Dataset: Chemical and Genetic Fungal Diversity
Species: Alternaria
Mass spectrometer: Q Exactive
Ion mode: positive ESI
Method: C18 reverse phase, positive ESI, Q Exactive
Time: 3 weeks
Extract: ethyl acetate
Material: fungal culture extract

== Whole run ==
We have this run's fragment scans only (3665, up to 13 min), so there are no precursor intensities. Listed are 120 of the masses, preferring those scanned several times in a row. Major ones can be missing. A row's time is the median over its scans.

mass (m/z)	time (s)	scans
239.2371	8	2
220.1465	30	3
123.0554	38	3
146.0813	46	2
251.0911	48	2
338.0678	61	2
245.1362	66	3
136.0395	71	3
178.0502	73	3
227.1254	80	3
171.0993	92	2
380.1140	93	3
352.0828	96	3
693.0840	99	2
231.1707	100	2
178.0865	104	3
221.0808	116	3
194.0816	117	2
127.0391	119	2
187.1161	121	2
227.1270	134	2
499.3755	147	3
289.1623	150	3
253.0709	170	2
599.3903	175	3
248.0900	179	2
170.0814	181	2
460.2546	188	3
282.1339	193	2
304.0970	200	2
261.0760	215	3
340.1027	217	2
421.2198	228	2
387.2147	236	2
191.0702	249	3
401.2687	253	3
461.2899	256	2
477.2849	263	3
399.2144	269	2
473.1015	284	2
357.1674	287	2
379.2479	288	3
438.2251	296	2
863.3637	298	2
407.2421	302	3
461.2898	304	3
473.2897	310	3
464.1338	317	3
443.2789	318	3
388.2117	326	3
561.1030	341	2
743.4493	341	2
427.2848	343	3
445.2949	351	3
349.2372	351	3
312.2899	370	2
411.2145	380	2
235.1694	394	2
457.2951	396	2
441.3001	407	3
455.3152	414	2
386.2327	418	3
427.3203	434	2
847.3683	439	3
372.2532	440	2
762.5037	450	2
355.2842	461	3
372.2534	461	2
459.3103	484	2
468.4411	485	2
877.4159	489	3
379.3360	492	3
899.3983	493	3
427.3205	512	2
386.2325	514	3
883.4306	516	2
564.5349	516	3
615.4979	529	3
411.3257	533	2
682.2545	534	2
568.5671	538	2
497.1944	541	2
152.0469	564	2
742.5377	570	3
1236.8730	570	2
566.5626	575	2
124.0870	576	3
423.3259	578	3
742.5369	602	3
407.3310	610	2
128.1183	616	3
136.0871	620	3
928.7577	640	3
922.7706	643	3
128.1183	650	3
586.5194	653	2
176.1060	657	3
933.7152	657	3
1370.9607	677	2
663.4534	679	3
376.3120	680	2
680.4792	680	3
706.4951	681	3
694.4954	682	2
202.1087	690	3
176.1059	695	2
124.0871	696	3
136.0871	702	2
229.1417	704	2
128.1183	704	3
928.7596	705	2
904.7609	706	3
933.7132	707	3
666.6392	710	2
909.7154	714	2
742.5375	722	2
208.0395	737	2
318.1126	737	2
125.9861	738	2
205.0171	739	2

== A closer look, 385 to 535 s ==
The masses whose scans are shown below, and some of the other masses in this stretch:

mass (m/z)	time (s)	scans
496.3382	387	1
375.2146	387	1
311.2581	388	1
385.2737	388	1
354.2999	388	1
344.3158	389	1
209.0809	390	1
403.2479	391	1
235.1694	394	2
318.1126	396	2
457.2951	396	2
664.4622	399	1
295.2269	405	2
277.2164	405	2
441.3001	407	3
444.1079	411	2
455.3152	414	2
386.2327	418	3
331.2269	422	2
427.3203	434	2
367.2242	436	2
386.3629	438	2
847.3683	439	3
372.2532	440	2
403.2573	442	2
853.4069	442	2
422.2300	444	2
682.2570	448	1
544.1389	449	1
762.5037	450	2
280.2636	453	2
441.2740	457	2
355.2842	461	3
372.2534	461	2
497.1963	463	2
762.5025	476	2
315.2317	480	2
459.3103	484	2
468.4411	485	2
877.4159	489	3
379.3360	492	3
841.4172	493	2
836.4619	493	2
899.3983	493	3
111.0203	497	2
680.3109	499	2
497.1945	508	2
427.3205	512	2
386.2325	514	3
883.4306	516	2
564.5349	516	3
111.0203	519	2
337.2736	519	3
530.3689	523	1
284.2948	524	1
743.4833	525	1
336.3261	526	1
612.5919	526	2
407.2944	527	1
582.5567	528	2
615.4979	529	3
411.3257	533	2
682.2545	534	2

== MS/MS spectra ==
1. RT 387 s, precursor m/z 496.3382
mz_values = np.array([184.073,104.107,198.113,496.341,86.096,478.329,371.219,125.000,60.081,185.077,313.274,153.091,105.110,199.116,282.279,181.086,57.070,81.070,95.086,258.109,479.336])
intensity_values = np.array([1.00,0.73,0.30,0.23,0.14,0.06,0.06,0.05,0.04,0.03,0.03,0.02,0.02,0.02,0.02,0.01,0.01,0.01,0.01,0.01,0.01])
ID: LPC 16:0, C24H50NO7P, [M+H]+; lysophosphatidylcholine by its class-specific fragments. Branching and the place of the chain on the backbone are not determined.
Peak assignments:
- 86.096: C5H12N+
- 104.107: C5H14NO+
- 125.000: C2H6O4P+
- 184.073: C5H15NO4P+
- 198.113: C10H16NO3+
- 371.219: C16H36O7P+
- 478.329: C24H49NO6P+ (H2O lost)
- 496.341: precursor

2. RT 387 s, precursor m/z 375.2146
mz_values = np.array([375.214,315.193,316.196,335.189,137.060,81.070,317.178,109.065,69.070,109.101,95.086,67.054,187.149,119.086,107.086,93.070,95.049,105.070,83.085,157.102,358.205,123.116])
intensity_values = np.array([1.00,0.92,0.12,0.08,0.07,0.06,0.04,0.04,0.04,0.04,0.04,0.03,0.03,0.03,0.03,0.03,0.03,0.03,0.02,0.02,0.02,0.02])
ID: C20H32NaO5+; most likely C20H32O5 as [M+Na]+. No structure assigned. (p = 0.93).
Peak assignments:
- 69.070: C5H9+
- 81.070: C6H9+
- 109.065: C7H9O+
- 109.101: C8H13+
- 137.060: C8H9O2+
- 315.193: C18H28NaO3+ (C2H4O2 lost)
- 375.214: precursor
Chance of each structure for C20H32O5 [M+Na]+:
- CC(=O)OC1C(O)C2C(C)(C)CCCC2(C)C2C(=O)CC(C)OC12C: 0.10
- 4-O-acetyl hygrophorone C12, CCCCCCCCCCCCC(=O)C1(O)C(=O)C=CC1OC(C)=O: 0.05
- other: 0.85

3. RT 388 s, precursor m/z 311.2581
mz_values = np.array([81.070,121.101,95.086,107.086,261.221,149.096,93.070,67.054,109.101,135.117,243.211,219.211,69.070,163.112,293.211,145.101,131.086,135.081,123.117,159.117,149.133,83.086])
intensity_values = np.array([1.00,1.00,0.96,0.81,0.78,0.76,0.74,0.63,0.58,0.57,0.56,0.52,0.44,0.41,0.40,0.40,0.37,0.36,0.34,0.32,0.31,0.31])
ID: The ion is C19H35O3+. (p = 1.00).
Peak assignments:
- 67.054: C5H7+
- 69.070: C5H9+
- 81.070: C6H9+
- 83.086: C6H11+
- 93.070: C7H9+
- 95.086: C7H11+
- 107.086: C8H11+
- 109.101: C8H13+
- 123.117: C9H15+
- 131.086: C10H11+
- 135.081: C9H11O+
- 135.117: C10H15+
- 145.101: C11H13+
- 149.096: C10H13O+
- 149.133: C11H17+
- 159.117: C12H15+
- 163.112: C11H15O+
- 219.211: C16H27+ (C3H8O3 lost)
- 243.211: C18H27+
- 261.221: C18H29O+

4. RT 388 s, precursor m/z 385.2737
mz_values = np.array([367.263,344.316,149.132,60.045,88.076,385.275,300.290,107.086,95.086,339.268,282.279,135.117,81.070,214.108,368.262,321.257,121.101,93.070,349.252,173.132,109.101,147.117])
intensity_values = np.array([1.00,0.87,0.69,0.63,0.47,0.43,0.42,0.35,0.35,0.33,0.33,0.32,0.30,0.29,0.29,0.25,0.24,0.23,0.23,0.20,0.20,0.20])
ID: The ion is C25H37O3+. (p = 0.99).
Peak assignments:
- 81.070: C6H9+
- 93.070: C7H9+
- 95.086: C7H11+
- 107.086: C8H11+
- 109.101: C8H13+
- 135.117: C10H15+
- 147.117: C11H15+
- 149.132: C11H17+
- 173.132: C13H17+
- 321.257: C24H33+ (CH2O2 + H2O lost)
- 339.268: C24H35O+ (CH2O2 lost)
- 349.252: C25H33O+ (2 H2O lost)
- 367.263: C25H35O2+ (H2O lost)
- 385.275: precursor

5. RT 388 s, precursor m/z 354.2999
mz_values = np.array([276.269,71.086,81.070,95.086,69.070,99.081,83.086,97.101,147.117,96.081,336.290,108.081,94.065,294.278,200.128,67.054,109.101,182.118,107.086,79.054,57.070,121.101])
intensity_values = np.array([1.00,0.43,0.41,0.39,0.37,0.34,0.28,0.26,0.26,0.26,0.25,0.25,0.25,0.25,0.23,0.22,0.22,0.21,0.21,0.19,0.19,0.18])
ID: C21H40NO3+; most likely C21H39NO3 as [M+H]+. No structure assigned. (p = 0.86).
Peak assignments:
- 57.070: C4H9+
- 67.054: C5H7+
- 69.070: C5H9+
- 71.086: C5H11+
- 79.054: C6H7+
- 81.070: C6H9+
- 83.086: C6H11+
- 94.065: C6H8N+
- 95.086: C7H11+
- 96.081: C6H10N+
- 97.101: C7H13+
- 99.081: C6H11O+
- 107.086: C8H11+
- 108.081: C7H10N+
- 109.101: C8H13+
- 147.117: C11H15+
- 182.118: C10H16NO2+
- 200.128: C10H18NO3+
- 276.269: C19H34N+ (C2H6O3 lost)
- 294.278: C19H36NO+ (C2H4O2 lost)
- 336.290: C21H38NO2+ (H2O lost)

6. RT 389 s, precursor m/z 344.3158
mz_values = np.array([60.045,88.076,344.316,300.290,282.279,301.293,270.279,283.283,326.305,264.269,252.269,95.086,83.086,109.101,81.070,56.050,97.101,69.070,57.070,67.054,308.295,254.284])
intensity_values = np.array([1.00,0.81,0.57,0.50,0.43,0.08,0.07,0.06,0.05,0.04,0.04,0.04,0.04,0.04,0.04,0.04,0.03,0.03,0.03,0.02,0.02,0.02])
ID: The ion is C20H42NO3+. (p = 0.98).
Peak assignments:
- 60.045: C2H6NO+
- 83.086: C6H11+
- 88.076: C4H10NO+
- 95.086: C7H11+
- 252.269: C17H34N+ (C3H8O3 lost)
- 264.269: C18H34N+
- 270.279: C17H36NO+ (C3H6O2 lost)
- 282.279: C18H36NO+ (C2H6O2 lost)
- 300.290: C18H38NO2+ (C2H4O lost)
- 326.305: C20H40NO2+ (H2O lost)
- 344.316: precursor

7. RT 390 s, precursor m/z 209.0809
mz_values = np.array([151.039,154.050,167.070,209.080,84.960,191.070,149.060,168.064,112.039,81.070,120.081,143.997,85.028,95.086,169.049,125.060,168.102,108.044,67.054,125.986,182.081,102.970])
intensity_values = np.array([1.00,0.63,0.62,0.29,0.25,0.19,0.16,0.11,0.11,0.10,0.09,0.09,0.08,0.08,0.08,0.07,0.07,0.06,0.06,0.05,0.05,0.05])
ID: C11H13O4+; most likely C11H12O4 as [M+H]+. No structure assigned. (p = 0.95).
Peak assignments:
- 67.054: C5H7+
- 81.070: C6H9+
- 85.028: C4H5O2+
- 95.086: C7H11+
- 125.060: C7H9O2+ (C4H4O2 lost)
- 149.060: C9H9O2+ (C2H4O2 lost)
- 151.039: C8H7O3+ (C3H6O lost)
- 167.070: C9H11O3+ (C2H2O lost)
- 169.049: C8H9O4+ (C3H4 lost)
- 191.070: C11H11O3+ (H2O lost)
- 209.080: precursor
Chance of each structure for C11H12O4 [M+H]+:
- Cc1cc(O)cc2c1C(=O)CC(C)(O)O2 (in silico): 0.06
- 1-(2,4-dihydroxy-6-methylphenyl)butane-1,3-dione, CC(=O)CC(=O)c1c(C)cc(O)cc1O: 0.05
- 2,5-dihydroxy-2,8-dimethyl-3H-chromen-4-one, Cc1ccc(O)c2c1OC(C)(O)CC2=O: 0.04
- other: 0.85

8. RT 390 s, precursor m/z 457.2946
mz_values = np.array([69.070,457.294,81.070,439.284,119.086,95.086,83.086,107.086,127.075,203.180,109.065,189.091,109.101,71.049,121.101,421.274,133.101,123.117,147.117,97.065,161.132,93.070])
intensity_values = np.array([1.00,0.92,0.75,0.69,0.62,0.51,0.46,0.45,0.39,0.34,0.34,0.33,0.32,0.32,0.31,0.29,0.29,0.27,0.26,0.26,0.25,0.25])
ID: The ion is C28H41O5+. (p = 0.99).
Peak assignments:
- 69.070: C5H9+
- 71.049: C4H7O+
- 81.070: C6H9+
- 83.086: C6H11+
- 93.070: C7H9+
- 95.086: C7H11+
- 97.065: C6H9O+
- 107.086: C8H11+
- 109.065: C7H9O+
- 109.101: C8H13+
- 119.086: C9H11+
- 123.117: C9H15+
- 127.075: C7H11O2+
- 133.101: C10H13+
- 147.117: C11H15+
- 161.132: C12H17+
- 189.091: C12H13O2+
- 203.180: C15H23+
- 421.274: C28H37O3+ (2 H2O lost)
- 439.284: C28H39O4+ (H2O lost)
- 457.294: precursor

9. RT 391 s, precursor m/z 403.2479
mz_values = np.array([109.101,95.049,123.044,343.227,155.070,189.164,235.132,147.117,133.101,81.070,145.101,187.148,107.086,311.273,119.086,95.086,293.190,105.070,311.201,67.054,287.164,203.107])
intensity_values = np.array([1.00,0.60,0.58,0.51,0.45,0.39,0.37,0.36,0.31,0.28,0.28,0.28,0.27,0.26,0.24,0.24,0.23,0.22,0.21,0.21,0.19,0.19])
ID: C24H35O5+; most likely C24H34O5 as [M+H]+. No structure assigned. (p = 0.80).
Peak assignments:
- 67.054: C5H7+
- 81.070: C6H9+
- 95.049: C6H7O+
- 95.086: C7H11+
- 105.070: C8H9+
- 107.086: C8H11+
- 109.101: C8H13+
- 119.086: C9H11+
- 123.044: C7H7O2+
- 133.101: C10H13+
- 145.101: C11H13+
- 147.117: C11H15+
- 155.070: C8H11O3+
- 187.148: C14H19+
- 189.164: C14H21+
- 203.107: C13H15O2+
- 235.132: C14H19O3+
- 287.164: C18H23O3+
- 293.190: C21H25O+
- 311.201: C21H27O2+ (C3H8O3 lost)
- 343.227: C22H31O3+ (C2H4O2 lost)

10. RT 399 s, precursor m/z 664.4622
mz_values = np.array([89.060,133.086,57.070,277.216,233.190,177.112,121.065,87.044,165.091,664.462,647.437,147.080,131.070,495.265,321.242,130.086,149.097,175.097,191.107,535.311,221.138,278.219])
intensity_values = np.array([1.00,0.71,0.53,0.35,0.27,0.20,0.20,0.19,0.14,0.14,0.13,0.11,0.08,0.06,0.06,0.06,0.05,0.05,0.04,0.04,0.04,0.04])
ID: The ion is C34H66NO11+. (p = 1.00). Class: Benzene and substituted derivatives.
Peak assignments:
- 57.070: C4H9+
- 87.044: C4H7O2+
- 89.060: C4H9O2+
- 121.065: C8H9O+
- 131.070: C6H11O3+
- 133.086: C6H13O3+
- 147.080: C10H11O+
- 149.097: C10H13O+
- 165.091: C10H13O2+
- 175.097: C8H15O4+
- 177.112: C8H17O4+
- 233.190: C16H25O+
- 277.216: C18H29O2+
- 321.242: C20H33O3+
- 647.437: C34H63O11+ (NH3 lost)
- 664.462: precursor

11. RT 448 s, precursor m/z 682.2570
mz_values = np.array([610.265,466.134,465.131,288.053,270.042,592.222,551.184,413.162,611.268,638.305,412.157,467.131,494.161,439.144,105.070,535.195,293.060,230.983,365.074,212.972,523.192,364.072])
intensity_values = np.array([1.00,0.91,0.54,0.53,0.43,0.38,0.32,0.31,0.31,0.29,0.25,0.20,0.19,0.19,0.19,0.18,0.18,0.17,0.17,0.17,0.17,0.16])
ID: Low-mass fragments fit 105.070 C8H9+.

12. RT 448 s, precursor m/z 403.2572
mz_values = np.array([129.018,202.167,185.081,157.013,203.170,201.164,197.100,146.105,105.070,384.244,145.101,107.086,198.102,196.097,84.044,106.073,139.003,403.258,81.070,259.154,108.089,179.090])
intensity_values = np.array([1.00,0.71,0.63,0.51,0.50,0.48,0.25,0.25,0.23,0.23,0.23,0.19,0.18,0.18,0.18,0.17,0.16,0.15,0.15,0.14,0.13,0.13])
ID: Low-mass fragments fit 157.013 C6H5O5+, 145.101 C11H13+, 129.018 C5H5O4+, 107.086 C8H11+, 105.070 C8H9+, 84.044 C4H6NO+, 81.070 C6H9+. Commonly read as 84.044 (glutamate or glutamine fragment), though other structures fit.

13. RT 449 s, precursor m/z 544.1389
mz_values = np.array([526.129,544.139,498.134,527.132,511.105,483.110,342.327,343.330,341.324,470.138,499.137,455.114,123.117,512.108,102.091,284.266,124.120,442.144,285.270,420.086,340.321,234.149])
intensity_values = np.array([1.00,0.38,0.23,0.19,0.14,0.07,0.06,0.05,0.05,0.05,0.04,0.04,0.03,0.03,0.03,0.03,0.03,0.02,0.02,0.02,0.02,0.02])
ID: Mass differences fit H2O to 526.129, CH2O2 to 498.134. Formula candidates: C33H22NO7+, score 0.86; C25H26N3O9S+, score 0.12. Under C33H22NO7+: assigned product ions: 526.129 C33H20NO6+, 498.134 C32H20NO5+, 470.138 C31H20NO4+, 455.114 C27H19O7+.

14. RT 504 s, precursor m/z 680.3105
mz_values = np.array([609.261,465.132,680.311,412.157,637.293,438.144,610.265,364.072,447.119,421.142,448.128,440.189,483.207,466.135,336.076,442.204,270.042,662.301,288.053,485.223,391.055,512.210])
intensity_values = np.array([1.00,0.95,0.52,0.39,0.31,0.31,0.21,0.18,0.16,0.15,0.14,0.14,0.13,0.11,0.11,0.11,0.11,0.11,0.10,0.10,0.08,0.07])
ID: Formula only (level 4): ion C30H41F3N9O6+; adduct uncertain.
Peak assignments:
- 448.128: C17H16F2N9O4+
- 512.210: C26H28F2N5O4+
- 637.293: C28H38F3N9O5+•
- 662.301: C30H39F3N9O5+ (H2O lost)
- 680.311: precursor

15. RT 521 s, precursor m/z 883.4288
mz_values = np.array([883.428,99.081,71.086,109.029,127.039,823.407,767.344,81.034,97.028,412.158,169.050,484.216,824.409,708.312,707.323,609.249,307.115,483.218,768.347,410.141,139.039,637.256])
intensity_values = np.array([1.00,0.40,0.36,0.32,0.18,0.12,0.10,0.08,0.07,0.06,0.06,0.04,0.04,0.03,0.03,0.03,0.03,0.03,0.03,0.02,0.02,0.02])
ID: C42H68NaO18+; most likely C42H68O18 as [M+Na]+. No structure assigned. (p = 0.78).
Peak assignments:
- 71.086: C5H11+
- 81.034: C5H5O+
- 97.028: C5H5O2+
- 99.081: C6H11O+
- 109.029: C6H5O2+
- 127.039: C6H7O3+
- 139.039: C7H7O3+
- 169.050: C8H9O4+
- 307.115: C14H20NaO6+
- 483.218: C31H31O5+
- 767.344: C36H56NaO16+
- 823.407: C40H64NaO16+ (C2H4O2 lost)
- 883.428: precursor

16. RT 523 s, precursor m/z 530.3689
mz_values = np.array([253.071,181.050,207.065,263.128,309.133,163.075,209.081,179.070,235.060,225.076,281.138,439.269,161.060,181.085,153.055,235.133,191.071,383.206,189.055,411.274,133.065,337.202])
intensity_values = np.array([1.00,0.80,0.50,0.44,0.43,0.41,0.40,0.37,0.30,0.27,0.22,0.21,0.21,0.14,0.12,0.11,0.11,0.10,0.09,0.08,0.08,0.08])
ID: C28H52NO8+; most likely C28H48O8 as [M+NH4]+. No structure assigned. (p = 0.87).
Peak assignments:
- 133.065: C9H9O+
- 153.055: C8H9O3+
- 161.060: C10H9O2+
- 163.075: C10H11O2+
- 179.070: C10H11O3+
- 181.050: C9H9O4+
- 181.085: C10H13O3+
- 189.055: C11H9O3+
- 191.071: C11H11O3+
- 207.065: C11H11O4+
- 209.081: C11H13O4+
- 225.076: C11H13O5+
- 235.060: C12H11O5+
- 235.133: C14H19O3+
- 253.071: C12H13O6+
- 263.128: C15H19O4+
- 281.138: C15H21O5+
- 411.274: C23H39O6+

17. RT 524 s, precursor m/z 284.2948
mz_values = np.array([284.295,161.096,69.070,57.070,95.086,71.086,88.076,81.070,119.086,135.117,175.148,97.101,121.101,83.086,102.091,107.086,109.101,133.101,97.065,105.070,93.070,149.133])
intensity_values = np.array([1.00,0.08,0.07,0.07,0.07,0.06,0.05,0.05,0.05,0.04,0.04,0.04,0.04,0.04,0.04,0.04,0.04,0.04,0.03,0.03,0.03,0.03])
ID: Best ion formula, uncertain: C18H38NO+. (p = 0.86).
Peak assignments:
- 57.070: C4H9+
- 69.070: C5H9+
- 71.086: C5H11+
- 81.070: C6H9+
- 83.086: C6H11+
- 88.076: C4H10NO+
- 93.070: C7H9+
- 95.086: C7H11+
- 97.065: C6H9O+
- 97.101: C7H13+
- 102.091: C5H12NO+
- 107.086: C8H11+
- 109.101: C8H13+
- 135.117: C10H15+
- 149.133: C11H17+
- 284.295: precursor

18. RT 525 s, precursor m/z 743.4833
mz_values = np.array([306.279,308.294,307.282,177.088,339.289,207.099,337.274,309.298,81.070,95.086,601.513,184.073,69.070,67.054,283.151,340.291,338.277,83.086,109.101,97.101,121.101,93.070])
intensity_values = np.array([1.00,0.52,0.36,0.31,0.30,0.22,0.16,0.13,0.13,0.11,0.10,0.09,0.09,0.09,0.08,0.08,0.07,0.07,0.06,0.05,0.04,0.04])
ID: Low-mass fragments fit 109.101 C8H13+, 95.086 C7H11+, 83.086 C6H11+, 81.070 C6H9+, 69.070 C5H9+, 67.054 C5H7+.

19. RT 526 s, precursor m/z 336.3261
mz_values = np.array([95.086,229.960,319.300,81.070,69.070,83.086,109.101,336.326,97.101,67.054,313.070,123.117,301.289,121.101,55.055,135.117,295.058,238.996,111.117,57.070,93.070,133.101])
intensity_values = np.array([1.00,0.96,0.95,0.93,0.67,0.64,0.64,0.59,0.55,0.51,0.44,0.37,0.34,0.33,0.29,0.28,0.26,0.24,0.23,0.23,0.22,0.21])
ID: Tentatively the lipid FA 22:2 amide (C22H41NO, [M+H]+). (p = 0.90).
Peak assignments:
- 55.055: C4H7+
- 57.070: C4H9+
- 67.054: C5H7+
- 69.070: C5H9+
- 81.070: C6H9+
- 83.086: C6H11+
- 93.070: C7H9+
- 95.086: C7H11+
- 97.101: C7H13+
- 109.101: C8H13+
- 111.117: C8H15+
- 123.117: C9H15+
- 133.101: C10H13+
- 135.117: C10H15+
- 301.289: C22H37+ (H2O + NH3 lost)
- 319.300: C22H39O+ (NH3 lost)
- 336.326: precursor

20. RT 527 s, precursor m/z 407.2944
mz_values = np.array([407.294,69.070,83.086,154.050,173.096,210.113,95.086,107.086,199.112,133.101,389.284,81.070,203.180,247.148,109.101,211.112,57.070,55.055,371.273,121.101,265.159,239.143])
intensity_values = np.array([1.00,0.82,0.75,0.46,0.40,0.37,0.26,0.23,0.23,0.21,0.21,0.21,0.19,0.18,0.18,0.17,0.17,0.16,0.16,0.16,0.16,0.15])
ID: Best ion formula, uncertain: C28H39O2+. A better scan would help confirm this. (p = 0.86).
Peak assignments:
- 55.055: C4H7+
- 57.070: C4H9+
- 69.070: C5H9+
- 81.070: C6H9+
- 83.086: C6H11+
- 95.086: C7H11+
- 107.086: C8H11+
- 109.101: C8H13+
- 133.101: C10H13+
- 173.096: C12H13O+
- 199.112: C14H15O+
- 203.180: C15H23+
- 211.112: C15H15O+
- 239.143: C17H19O+
- 247.148: C19H19+
- 265.159: C19H21O+
- 371.273: C28H35+ (2 H2O lost)
- 389.284: C28H37O+ (H2O lost)
- 407.294: precursor

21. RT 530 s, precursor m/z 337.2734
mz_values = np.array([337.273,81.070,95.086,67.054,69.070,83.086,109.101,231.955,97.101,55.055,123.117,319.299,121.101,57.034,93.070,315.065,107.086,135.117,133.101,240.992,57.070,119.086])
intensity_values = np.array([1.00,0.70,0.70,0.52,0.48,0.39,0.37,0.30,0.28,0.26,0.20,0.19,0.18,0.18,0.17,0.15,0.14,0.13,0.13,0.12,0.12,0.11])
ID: Tentatively the lipid MG 18:2 (C21H38O4, [M+H-H2O]+). (p = 0.69).
Peak assignments:
- 55.055: C4H7+
- 57.034: C3H5O+
- 57.070: C4H9+
- 67.054: C5H7+
- 69.070: C5H9+
- 81.070: C6H9+
- 83.086: C6H11+
- 93.070: C7H9+
- 95.086: C7H11+
- 97.101: C7H13+
- 107.086: C8H11+
- 109.101: C8H13+
- 119.086: C9H11+
- 123.117: C9H15+
- 133.101: C10H13+
- 135.117: C10H15+
- 337.273: precursor

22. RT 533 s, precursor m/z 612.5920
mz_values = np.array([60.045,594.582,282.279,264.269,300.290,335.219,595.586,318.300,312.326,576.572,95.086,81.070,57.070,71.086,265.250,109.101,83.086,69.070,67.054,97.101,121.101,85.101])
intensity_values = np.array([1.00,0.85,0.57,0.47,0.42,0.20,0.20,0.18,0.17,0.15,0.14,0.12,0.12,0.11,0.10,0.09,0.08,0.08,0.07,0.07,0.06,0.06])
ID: Tentatively the lipid Cer 38:0;O3 (C38H77NO4, [M+H]+). (p = 0.68).
Peak assignments:
- 57.070: C4H9+
- 60.045: C2H6NO+
- 67.054: C5H7+
- 69.070: C5H9+
- 71.086: C5H11+
- 81.070: C6H9+
- 83.086: C6H11+
- 85.101: C6H13+
- 95.086: C7H11+
- 97.101: C7H13+
- 109.101: C8H13+
- 264.269: C18H34N+
- 282.279: C18H36NO+
- 300.290: C18H38NO2+
- 312.326: C20H42NO+
- 318.300: C18H40NO3+
- 576.572: C38H74NO2+ (2 H2O lost)
- 594.582: C38H76NO3+ (H2O lost)

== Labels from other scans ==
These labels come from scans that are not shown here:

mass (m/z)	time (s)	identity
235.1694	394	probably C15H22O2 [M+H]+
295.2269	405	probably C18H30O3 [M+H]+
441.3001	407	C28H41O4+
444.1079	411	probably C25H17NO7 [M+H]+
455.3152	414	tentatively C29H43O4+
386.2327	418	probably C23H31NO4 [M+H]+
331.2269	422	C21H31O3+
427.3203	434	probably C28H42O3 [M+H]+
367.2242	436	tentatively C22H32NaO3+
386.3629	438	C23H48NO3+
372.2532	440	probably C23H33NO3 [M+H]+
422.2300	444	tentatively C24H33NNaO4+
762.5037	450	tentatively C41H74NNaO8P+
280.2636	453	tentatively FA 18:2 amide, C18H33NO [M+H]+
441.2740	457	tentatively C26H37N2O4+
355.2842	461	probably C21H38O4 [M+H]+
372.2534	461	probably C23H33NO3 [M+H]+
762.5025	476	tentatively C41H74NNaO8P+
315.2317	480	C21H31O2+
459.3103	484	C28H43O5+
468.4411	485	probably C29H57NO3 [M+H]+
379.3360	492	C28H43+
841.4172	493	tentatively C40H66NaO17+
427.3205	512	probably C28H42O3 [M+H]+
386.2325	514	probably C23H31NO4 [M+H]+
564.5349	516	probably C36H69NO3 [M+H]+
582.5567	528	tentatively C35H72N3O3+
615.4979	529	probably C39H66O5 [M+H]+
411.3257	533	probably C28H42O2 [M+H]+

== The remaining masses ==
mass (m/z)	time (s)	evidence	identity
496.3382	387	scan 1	LPC 16:0, C24H50NO7P [M+H]+
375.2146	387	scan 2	probably C20H32O5 [M+Na]+
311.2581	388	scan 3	C19H35O3+
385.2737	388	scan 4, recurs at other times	C25H37O3+ (perhaps background, or a peak's tail)
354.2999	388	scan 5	probably C21H39NO3 [M+H]+
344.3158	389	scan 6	C20H42NO3+
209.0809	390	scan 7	probably C11H12O4 [M+H]+
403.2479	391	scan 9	probably C24H34O5 [M+H]+
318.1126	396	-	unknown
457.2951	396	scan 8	C28H41O5+
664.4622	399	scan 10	C34H66NO11+
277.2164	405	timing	probably [M+H-H2O]+ of the molecule that gives 295.2269 (C18H30O3)
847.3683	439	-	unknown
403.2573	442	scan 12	unknown
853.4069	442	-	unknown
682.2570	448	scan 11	unknown
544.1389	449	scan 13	unknown
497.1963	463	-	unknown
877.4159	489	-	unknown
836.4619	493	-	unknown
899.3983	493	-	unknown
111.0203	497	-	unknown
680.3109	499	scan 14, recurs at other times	C30H41F3N9O6+ (perhaps background, or a peak's tail)
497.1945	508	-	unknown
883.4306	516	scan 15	probably C42H68O18 [M+Na]+
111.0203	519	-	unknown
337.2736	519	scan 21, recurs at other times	tentatively MG 18:2, C21H38O4 [M+H-H2O]+ (perhaps background, or a peak's tail)
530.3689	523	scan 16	probably C28H48O8 [M+NH4]+
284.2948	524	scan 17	tentatively C18H38NO+
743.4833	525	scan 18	unknown
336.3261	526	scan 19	tentatively FA 22:2 amide, C22H41NO [M+H]+, usually a lab contaminant
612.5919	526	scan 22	tentatively Cer 38:0;O3, C38H77NO4 [M+H]+
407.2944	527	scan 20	tentatively C28H39O2+
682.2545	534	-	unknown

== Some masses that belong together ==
- At 405 s, 2 masses probably come from one molecule, C18H30O3: 295.2269 [M+H]+ and 277.2164 [M+H-H2O]+.